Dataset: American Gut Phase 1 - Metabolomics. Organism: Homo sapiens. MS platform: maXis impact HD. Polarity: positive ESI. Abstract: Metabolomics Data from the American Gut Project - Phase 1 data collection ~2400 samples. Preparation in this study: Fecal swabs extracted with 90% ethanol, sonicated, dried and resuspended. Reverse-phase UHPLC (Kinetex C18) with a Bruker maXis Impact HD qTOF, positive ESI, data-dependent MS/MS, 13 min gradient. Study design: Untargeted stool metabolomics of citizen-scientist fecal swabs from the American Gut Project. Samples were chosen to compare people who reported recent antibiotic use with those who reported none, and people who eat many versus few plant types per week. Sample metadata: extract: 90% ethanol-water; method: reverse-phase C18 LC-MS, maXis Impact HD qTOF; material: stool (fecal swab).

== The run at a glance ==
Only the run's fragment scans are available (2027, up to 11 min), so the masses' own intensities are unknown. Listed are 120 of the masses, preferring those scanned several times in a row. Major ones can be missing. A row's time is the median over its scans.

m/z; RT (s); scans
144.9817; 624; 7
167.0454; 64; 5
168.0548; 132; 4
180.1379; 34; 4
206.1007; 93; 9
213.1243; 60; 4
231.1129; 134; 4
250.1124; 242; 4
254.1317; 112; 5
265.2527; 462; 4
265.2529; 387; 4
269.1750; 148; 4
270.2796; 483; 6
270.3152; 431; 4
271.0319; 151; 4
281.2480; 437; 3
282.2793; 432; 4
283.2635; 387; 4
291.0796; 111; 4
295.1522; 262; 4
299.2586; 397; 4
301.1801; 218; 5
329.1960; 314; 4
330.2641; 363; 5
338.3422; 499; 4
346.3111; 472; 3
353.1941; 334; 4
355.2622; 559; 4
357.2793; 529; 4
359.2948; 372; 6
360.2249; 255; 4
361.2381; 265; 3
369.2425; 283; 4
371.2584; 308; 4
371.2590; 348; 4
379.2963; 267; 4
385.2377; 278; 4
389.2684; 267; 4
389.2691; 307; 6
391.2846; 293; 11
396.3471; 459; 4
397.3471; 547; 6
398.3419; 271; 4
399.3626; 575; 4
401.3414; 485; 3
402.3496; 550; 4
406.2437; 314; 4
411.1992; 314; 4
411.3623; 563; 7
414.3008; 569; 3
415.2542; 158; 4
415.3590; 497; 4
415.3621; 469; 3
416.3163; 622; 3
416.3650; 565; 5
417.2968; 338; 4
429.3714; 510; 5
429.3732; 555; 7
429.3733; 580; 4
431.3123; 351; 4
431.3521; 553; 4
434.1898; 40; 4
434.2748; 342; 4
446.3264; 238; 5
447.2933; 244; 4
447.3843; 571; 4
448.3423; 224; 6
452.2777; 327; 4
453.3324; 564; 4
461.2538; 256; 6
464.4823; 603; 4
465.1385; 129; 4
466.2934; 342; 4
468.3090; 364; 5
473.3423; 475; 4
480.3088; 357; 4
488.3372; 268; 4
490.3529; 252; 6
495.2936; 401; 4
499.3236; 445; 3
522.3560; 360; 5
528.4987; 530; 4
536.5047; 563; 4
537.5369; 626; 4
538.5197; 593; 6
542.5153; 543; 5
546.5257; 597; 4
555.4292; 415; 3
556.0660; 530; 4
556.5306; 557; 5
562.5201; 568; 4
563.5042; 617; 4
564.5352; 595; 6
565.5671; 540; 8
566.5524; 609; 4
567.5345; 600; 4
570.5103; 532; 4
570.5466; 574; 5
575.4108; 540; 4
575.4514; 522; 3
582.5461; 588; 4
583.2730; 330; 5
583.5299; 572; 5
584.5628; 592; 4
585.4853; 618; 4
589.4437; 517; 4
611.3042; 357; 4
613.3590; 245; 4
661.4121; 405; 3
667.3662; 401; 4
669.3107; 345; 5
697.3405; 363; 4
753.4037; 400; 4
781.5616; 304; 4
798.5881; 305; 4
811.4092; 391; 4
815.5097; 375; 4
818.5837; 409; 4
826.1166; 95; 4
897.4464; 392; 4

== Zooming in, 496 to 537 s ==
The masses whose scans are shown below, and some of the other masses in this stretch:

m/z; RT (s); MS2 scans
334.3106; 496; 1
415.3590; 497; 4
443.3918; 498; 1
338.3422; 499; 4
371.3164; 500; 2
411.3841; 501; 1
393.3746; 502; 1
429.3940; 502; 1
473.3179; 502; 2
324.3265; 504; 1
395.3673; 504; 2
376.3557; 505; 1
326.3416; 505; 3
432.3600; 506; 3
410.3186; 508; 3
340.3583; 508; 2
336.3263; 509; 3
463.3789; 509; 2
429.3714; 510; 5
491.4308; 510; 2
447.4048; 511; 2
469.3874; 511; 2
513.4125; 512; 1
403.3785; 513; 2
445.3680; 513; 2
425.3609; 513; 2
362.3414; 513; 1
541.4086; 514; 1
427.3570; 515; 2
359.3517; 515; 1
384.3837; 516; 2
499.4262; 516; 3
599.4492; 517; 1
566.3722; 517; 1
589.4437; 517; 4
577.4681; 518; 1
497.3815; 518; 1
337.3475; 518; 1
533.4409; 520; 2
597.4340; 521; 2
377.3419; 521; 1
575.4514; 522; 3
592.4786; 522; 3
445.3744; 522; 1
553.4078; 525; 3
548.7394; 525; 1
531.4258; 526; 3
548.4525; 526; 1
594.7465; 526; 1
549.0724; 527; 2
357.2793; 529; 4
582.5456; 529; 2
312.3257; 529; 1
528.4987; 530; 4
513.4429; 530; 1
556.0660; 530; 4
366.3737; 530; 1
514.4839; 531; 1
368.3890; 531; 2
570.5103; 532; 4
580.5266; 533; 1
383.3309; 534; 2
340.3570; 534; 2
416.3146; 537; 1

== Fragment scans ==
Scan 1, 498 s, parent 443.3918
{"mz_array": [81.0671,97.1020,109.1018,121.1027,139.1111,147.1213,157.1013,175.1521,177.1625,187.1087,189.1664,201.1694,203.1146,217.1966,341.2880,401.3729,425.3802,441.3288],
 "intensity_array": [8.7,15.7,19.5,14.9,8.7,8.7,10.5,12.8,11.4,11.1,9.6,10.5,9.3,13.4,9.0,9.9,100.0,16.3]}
Ion formula probably C27H55O2S+.
Peaks:
97.1020 C7H13+
109.1018 C8H13+
139.1111 C9H15O+
175.1521 C10H23S+
189.1664 C11H25S+
341.2880 C21H41OS+
425.3802 C27H53OS+ (loss of H2O)

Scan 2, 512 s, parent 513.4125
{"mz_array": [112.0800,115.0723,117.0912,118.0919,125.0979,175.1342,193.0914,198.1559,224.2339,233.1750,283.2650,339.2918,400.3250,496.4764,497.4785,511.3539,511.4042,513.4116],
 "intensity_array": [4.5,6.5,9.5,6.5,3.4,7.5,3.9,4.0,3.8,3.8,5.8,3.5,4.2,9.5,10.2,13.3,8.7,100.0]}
The ion is C28H58NaO6+. This ion alone may not settle the call.

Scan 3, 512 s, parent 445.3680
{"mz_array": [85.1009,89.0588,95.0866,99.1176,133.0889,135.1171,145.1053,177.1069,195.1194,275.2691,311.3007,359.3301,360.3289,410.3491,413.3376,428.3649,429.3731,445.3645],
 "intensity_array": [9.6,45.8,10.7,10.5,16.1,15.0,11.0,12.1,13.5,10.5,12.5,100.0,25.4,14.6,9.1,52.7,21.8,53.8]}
Ion formula probably C29H49O3+.
Ranked candidates for C29H48O3 [M+H]+:
C=C1C(=CC=C2CCCC3(C)C2CCC3C(C)CCCC(O)(CC)CC)CC(O)CC1O: 22%
CC(CCCC1(O)CCCC1)C1CCC2C(=CC=C3CC(O)C(C)C(O)C3)CCCC21C: 4%
something else: 74%
Peaks:
85.1009 C6H13+
99.1176 C7H15+
135.1171 C10H15+
359.3301 C25H43O+ (loss of C4H6O2)
428.3649 C29H48O2+•
445.3645 C29H49O3+ (precursor)

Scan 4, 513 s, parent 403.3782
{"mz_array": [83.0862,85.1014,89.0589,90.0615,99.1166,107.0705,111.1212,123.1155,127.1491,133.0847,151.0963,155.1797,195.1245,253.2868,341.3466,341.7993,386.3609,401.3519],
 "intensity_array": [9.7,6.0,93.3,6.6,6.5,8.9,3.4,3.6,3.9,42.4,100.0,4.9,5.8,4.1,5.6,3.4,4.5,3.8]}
C24H51O4+; most likely C24H50O4 as [M+H]+. No structure assigned. This scan alone may not settle the call.
Ranked candidates for C24H50O4 [M+H]+:
2-[2-(2-octadecoxyethoxy)ethoxy]ethanol, CCCCCCCCCCCCCCCCCCOCCOCCOCCO: 31%
something else: 69%
Peaks:
83.0862 C6H11+
85.1014 C6H13+
99.1166 C7H15+
107.0705 C4H11O3+
151.0963 C6H15O4+
155.1797 C11H23+

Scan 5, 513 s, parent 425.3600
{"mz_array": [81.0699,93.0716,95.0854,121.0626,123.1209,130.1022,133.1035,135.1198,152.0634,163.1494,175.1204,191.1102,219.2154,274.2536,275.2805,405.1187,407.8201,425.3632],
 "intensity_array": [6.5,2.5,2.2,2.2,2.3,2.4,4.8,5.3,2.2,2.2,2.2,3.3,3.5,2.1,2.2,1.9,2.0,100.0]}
Elutes with scan 4, and the two masses fit one molecule, C24H50O4, as [M+H]+ there and [M+Na]+ here. Going by this scan only: Small ions: 95.0854 C7H11+, 81.0699 C6H9+.

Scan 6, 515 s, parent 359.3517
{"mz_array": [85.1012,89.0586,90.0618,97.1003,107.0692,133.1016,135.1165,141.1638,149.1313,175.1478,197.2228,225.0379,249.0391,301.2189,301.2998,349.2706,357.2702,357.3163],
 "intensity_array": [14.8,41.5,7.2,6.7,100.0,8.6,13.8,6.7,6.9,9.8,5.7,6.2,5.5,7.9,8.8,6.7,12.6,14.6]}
C22H47O3+; most likely C22H46O3 as [M+H]+. No structure assigned. This scan alone may not settle the call.
Ranked candidates for C22H46O3 [M+H]+:
2-(2-octadecoxyethoxy)ethanol, CCCCCCCCCCCCCCCCCCOCCOCCO: 46%
2-[2-(16-methylheptadecoxy)ethoxy]ethanol, CC(C)CCCCCCCCCCCCCCCOCCOCCO: 3%
2-methoxy-3-octadecoxypropan-1-ol, CCCCCCCCCCCCCCCCCCOCC(CO)OC: 3%
something else: 48%
Peaks:
85.1012 C6H13+
97.1003 C7H13+
107.0692 C4H11O3+
135.1165 C10H15+
141.1638 C10H21+

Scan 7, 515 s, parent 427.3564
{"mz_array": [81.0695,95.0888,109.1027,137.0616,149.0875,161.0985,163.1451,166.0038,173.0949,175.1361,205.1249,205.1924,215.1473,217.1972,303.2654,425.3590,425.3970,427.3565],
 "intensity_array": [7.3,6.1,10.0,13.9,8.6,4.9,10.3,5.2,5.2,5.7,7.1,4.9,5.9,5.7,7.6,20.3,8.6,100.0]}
Ion formula probably C29H47O2+. This scan alone may not settle the call.

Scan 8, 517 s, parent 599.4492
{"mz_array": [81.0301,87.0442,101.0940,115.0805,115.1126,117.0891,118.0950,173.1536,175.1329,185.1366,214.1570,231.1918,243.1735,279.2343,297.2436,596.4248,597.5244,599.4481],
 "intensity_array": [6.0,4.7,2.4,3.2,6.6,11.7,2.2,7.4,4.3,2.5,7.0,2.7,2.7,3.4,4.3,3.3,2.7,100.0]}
Ion formula probably C32H64NaO8+. This ion alone may not settle the call.

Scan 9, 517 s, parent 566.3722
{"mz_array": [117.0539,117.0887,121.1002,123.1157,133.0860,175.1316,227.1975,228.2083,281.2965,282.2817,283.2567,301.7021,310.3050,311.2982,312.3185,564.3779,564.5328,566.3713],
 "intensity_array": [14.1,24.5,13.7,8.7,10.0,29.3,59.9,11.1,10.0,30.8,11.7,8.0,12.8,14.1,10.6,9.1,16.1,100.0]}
Small ions: 133.0860 C6H13O3+, 117.0539 C5H9O3+.

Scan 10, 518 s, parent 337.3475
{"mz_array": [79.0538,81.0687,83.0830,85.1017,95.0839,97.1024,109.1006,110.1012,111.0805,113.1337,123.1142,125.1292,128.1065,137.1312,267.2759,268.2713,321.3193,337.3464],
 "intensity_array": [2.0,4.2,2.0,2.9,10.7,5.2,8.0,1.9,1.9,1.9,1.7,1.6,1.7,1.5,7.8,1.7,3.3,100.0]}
Ion formula probably C23H45O+. This scan alone may not settle the call.

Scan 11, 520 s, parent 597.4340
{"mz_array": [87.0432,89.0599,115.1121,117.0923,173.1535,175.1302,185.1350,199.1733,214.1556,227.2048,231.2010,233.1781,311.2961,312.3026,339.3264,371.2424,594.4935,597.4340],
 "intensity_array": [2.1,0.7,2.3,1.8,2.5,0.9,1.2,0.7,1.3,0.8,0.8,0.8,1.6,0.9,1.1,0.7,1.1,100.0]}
Ion formula probably C32H62NaO8+. This ion alone may not settle the call.

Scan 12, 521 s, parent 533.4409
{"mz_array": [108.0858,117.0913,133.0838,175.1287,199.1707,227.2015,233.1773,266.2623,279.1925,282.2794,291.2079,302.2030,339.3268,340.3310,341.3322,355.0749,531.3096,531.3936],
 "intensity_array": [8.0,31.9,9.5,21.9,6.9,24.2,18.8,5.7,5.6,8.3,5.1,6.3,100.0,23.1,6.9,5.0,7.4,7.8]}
Ion formula probably C30H61O7+. This scan alone may not settle the call.

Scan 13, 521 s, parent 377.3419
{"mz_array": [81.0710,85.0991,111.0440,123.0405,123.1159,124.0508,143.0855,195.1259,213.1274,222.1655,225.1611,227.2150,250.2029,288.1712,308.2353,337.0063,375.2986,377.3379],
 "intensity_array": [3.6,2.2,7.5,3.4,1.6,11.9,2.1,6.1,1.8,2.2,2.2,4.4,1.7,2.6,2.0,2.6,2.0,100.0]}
Small ions: 143.0855 C11H11+, 111.0440 C6H7O2+.

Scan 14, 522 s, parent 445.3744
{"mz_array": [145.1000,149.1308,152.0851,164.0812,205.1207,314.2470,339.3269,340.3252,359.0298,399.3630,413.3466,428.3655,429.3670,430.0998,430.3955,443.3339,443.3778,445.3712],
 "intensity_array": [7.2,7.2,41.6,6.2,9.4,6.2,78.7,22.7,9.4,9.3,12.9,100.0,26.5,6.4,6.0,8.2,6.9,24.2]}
Precursor loses CH4O to 413.3466.

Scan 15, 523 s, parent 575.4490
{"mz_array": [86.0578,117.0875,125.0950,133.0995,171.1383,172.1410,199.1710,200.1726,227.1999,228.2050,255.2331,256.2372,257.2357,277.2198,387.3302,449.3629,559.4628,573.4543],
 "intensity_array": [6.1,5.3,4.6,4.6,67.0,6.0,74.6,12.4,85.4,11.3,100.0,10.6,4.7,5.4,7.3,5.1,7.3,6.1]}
Ion formula probably C32H63O8+. This scan alone may not settle the call.

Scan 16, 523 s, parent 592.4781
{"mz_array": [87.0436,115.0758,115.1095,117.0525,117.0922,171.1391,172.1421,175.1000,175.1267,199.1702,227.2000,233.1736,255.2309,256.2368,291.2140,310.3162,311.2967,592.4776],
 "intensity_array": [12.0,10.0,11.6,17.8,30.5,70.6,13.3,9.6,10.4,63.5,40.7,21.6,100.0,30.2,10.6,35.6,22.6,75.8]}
Ion formula probably C32H66NO8+. This scan alone may not settle the call.

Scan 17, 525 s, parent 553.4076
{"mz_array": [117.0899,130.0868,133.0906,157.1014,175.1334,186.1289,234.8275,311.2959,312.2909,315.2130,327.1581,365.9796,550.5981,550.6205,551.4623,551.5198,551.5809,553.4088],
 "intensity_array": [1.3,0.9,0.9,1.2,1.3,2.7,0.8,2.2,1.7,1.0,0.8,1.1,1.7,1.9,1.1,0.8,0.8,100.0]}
Ion formula probably C30H58NaO7+. This scan alone may not settle the call.

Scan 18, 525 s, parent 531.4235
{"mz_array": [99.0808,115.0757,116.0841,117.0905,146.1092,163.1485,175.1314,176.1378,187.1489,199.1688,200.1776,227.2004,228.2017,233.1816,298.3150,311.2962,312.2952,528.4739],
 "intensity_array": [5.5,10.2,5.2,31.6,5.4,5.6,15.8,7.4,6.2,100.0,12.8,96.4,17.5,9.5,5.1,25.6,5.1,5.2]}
Ion formula probably C30H59O7+. This scan alone may not settle the call.
Ranked candidates for C30H58O7 [M+H]+:
CCCCCCCCC(=O)OCC(C)OCC(C)OCC(C)OCC(C)OC(=O)CCCCCCCC: 7%
CC(C)CCCCCC(=O)OCC(C)OCC(C)OCC(C)OCC(C)OC(=O)CCCCCC(C)C: 4%
something else: 89%
Peaks:
99.0808 C6H11O+
115.0757 C6H11O2+
117.0905 C6H13O2+
163.1485 C12H19+
199.1688 C12H23O2+
227.2004 C14H27O2+

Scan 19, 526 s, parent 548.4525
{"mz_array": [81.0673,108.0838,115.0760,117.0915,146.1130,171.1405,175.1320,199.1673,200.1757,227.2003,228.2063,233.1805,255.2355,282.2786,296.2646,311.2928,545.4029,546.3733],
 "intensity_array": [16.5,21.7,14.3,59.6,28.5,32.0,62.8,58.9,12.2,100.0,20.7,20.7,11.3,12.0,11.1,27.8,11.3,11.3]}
The ion is C30H62NO7+. This scan alone may not settle the call.
Peaks:
115.0760 C6H11O2+
117.0915 C6H13O2+
175.1320 C9H19O3+
227.2003 C14H27O2+
282.2786 C18H36NO+
311.2928 C20H39O2+

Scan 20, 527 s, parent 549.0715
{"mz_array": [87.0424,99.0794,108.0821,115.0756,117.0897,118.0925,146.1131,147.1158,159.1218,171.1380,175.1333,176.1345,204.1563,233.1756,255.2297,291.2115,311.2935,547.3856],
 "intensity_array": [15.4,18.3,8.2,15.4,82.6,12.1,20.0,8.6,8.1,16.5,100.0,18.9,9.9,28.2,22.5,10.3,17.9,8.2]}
Small ions: 171.1380 C10H19O2+, 115.0756 C6H11O2+.

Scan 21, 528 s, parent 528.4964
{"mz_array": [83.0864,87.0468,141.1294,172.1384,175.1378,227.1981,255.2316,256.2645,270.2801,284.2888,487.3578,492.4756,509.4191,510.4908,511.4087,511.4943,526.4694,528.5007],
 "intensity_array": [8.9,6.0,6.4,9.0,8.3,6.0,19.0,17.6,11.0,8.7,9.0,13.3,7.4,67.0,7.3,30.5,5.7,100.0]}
Ion formula probably C32H66NO4+. This scan alone may not settle the call.

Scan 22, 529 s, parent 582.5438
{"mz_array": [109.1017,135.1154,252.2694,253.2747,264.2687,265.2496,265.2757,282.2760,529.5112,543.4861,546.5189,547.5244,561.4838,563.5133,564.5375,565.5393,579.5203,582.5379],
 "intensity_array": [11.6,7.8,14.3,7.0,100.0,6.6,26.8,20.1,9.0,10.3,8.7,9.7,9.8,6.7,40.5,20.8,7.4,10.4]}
Tentatively the lipid Cer 36:1;O3 (C36H71NO4, [M+H]+). This scan alone may not settle the call.
Peaks:
109.1017 C8H13+
264.2687 C18H34N+
582.5379 C36H72NO4+ (precursor)

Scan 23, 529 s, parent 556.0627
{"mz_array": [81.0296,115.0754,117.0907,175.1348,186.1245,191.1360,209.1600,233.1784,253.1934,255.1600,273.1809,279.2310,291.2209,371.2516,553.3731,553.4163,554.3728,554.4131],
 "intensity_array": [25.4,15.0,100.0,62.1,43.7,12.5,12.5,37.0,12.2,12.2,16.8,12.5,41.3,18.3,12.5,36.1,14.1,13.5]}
Small ions: 117.0907 C6H13O2+, 115.0754 C6H11O2+.

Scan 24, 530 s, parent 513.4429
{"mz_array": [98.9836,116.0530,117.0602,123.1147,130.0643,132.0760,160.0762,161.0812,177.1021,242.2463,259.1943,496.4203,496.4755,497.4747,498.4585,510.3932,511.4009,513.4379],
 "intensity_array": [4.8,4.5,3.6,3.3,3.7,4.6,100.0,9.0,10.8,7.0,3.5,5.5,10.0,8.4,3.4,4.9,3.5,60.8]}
Likely N-[2-(5-hydroxy-1H-indol-3-yl)ethyl]tricosanamide, CCCCCCCCCCCCCCCCCCCCCCC(=O)NCCc1c[nH]c2ccc(O)cc12 or a close isomer (C33H56N2O2, [M+H]+).
Ranked candidates for C33H56N2O2 [M+H]+:
N-[2-(5-hydroxy-1H-indol-3-yl)ethyl]tricosanamide, CCCCCCCCCCCCCCCCCCCCCCC(=O)NCCc1c[nH]c2ccc(O)cc12: 45%
something else: 55%
Peaks:
160.0762 C10H10NO+
177.1021 C10H13N2O+
513.4379 C33H57N2O2+ (precursor)

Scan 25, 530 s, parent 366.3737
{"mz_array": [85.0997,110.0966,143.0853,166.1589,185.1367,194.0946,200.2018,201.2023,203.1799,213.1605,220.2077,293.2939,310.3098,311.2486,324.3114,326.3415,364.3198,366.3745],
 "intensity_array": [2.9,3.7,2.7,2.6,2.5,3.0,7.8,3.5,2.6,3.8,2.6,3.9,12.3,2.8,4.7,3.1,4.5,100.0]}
Ion formula probably C24H48NO+. This scan alone may not settle the call.

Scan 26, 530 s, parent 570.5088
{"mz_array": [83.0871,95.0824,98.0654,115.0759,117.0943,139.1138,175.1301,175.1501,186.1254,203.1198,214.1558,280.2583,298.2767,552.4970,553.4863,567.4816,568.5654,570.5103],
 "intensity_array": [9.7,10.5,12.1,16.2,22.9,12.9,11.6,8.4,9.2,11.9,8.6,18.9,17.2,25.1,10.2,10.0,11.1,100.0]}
Ion formula probably C34H68NO5+.

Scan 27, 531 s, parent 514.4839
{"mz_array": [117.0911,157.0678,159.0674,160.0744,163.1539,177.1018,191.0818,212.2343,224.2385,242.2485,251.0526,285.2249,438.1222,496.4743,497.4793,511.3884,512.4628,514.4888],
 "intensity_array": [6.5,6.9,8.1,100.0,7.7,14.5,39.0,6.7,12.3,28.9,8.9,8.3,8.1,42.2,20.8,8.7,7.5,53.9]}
Small ions: 117.0911 C6H13O2+.

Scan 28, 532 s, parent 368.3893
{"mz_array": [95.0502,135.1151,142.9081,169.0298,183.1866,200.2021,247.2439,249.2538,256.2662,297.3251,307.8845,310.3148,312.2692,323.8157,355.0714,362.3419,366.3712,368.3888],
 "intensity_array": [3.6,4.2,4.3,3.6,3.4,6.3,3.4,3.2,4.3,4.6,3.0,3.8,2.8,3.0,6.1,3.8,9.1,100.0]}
Ion formula probably C24H50NO+.

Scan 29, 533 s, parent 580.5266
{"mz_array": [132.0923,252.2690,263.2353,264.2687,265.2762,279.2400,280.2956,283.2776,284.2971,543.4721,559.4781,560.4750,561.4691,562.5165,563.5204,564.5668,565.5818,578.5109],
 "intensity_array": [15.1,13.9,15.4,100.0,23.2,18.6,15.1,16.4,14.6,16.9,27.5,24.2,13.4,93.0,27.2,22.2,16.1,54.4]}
Precursor loses H2O to 562.5165.

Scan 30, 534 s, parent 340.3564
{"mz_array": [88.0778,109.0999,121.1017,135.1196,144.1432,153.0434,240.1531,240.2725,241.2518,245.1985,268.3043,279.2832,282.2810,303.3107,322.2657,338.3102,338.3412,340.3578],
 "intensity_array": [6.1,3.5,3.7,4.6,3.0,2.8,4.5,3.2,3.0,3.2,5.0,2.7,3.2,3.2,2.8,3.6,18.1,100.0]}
Ion formula probably C22H46NO+. This scan alone may not settle the call.

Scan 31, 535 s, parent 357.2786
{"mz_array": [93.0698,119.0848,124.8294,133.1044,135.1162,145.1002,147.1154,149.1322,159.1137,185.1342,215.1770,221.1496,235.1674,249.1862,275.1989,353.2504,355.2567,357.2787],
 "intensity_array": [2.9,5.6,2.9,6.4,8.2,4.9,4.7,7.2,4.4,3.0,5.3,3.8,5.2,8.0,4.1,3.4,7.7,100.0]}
Ion formula probably C24H37O2+.

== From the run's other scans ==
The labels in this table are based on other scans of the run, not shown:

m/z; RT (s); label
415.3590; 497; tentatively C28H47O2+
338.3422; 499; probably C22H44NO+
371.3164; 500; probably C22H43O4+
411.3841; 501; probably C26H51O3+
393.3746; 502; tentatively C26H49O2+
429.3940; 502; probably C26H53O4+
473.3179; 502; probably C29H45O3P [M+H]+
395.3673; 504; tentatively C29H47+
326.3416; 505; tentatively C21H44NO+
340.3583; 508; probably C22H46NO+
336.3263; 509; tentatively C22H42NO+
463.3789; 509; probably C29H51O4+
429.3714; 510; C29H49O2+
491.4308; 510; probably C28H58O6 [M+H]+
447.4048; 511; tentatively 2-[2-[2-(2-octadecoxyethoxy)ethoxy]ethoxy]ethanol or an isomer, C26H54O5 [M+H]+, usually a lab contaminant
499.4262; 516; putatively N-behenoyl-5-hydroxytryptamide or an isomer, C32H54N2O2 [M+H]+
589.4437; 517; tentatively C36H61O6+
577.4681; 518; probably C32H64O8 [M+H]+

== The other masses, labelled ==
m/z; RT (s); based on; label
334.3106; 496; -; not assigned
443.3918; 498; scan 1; tentatively C27H55O2S+
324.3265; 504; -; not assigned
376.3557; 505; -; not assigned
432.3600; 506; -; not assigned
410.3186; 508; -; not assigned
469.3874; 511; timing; probably [M+Na]+ of the molecule that gives 447.4048 (C26H54O5), usually a lab contaminant
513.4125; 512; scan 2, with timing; probably [M+Na]+ of the molecule that gives 491.4308 (C28H58O6)
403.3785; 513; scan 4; probably C24H50O4 [M+H]+
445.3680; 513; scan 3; tentatively C29H49O3+
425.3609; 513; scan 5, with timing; probably [M+Na]+ of the molecule that gives 403.3785 (C24H50O4)
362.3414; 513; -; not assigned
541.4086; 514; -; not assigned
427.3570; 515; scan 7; tentatively C29H47O2+
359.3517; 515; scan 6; probably C22H46O3 [M+H]+
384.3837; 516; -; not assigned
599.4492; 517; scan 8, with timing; probably [M+Na]+ of the molecule that gives 577.4681 (C32H64O8)
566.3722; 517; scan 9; not assigned
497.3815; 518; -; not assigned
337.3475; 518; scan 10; tentatively C23H45O+
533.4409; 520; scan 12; tentatively C30H61O7+
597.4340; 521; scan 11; tentatively C32H62NaO8+
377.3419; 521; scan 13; not assigned
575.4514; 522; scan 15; tentatively C32H63O8+
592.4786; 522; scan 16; tentatively C32H66NO8+
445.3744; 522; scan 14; not assigned
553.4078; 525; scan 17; tentatively C30H58NaO7+
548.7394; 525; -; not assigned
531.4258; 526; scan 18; tentatively C30H59O7+
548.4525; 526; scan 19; probably C30H62NO7+
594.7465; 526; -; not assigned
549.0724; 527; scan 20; not assigned
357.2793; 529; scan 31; tentatively C24H37O2+
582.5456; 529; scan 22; tentatively Cer 36:1;O3, C36H71NO4 [M+H]+
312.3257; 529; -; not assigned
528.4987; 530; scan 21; tentatively C32H66NO4+
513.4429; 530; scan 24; likely N-[2-(5-hydroxy-1H-indol-3-yl)ethyl]tricosanamide or an isomer, C33H56N2O2 [M+H]+
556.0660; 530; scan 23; not assigned
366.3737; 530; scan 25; tentatively C24H48NO+
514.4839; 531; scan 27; not assigned
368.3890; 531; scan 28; tentatively C24H50NO+
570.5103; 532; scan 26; tentatively C34H68NO5+
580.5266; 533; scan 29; not assigned
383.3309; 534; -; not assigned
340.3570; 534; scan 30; tentatively C22H46NO+
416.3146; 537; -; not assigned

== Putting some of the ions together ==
- At 510 s, 2 masses probably come from one molecule, C28H58O6: 491.4308 [M+H]+ and 513.4125 [M+Na]+.
- At 511 s, 2 masses probably come from one molecule, tentatively 2-[2-[2-(2-octadecoxyethoxy)ethoxy]ethoxy]ethanol or an isomer (C26H54O5), usually a lab contaminant: 447.4048 [M+H]+ and 469.3874 [M+Na]+.
- At 513 s, 2 masses probably come from one molecule, C24H50O4: 403.3785 [M+H]+ and 425.3609 [M+Na]+.
- At 518 s, 2 masses probably come from one molecule, C32H64O8: 577.4681 [M+H]+ and 599.4492 [M+Na]+.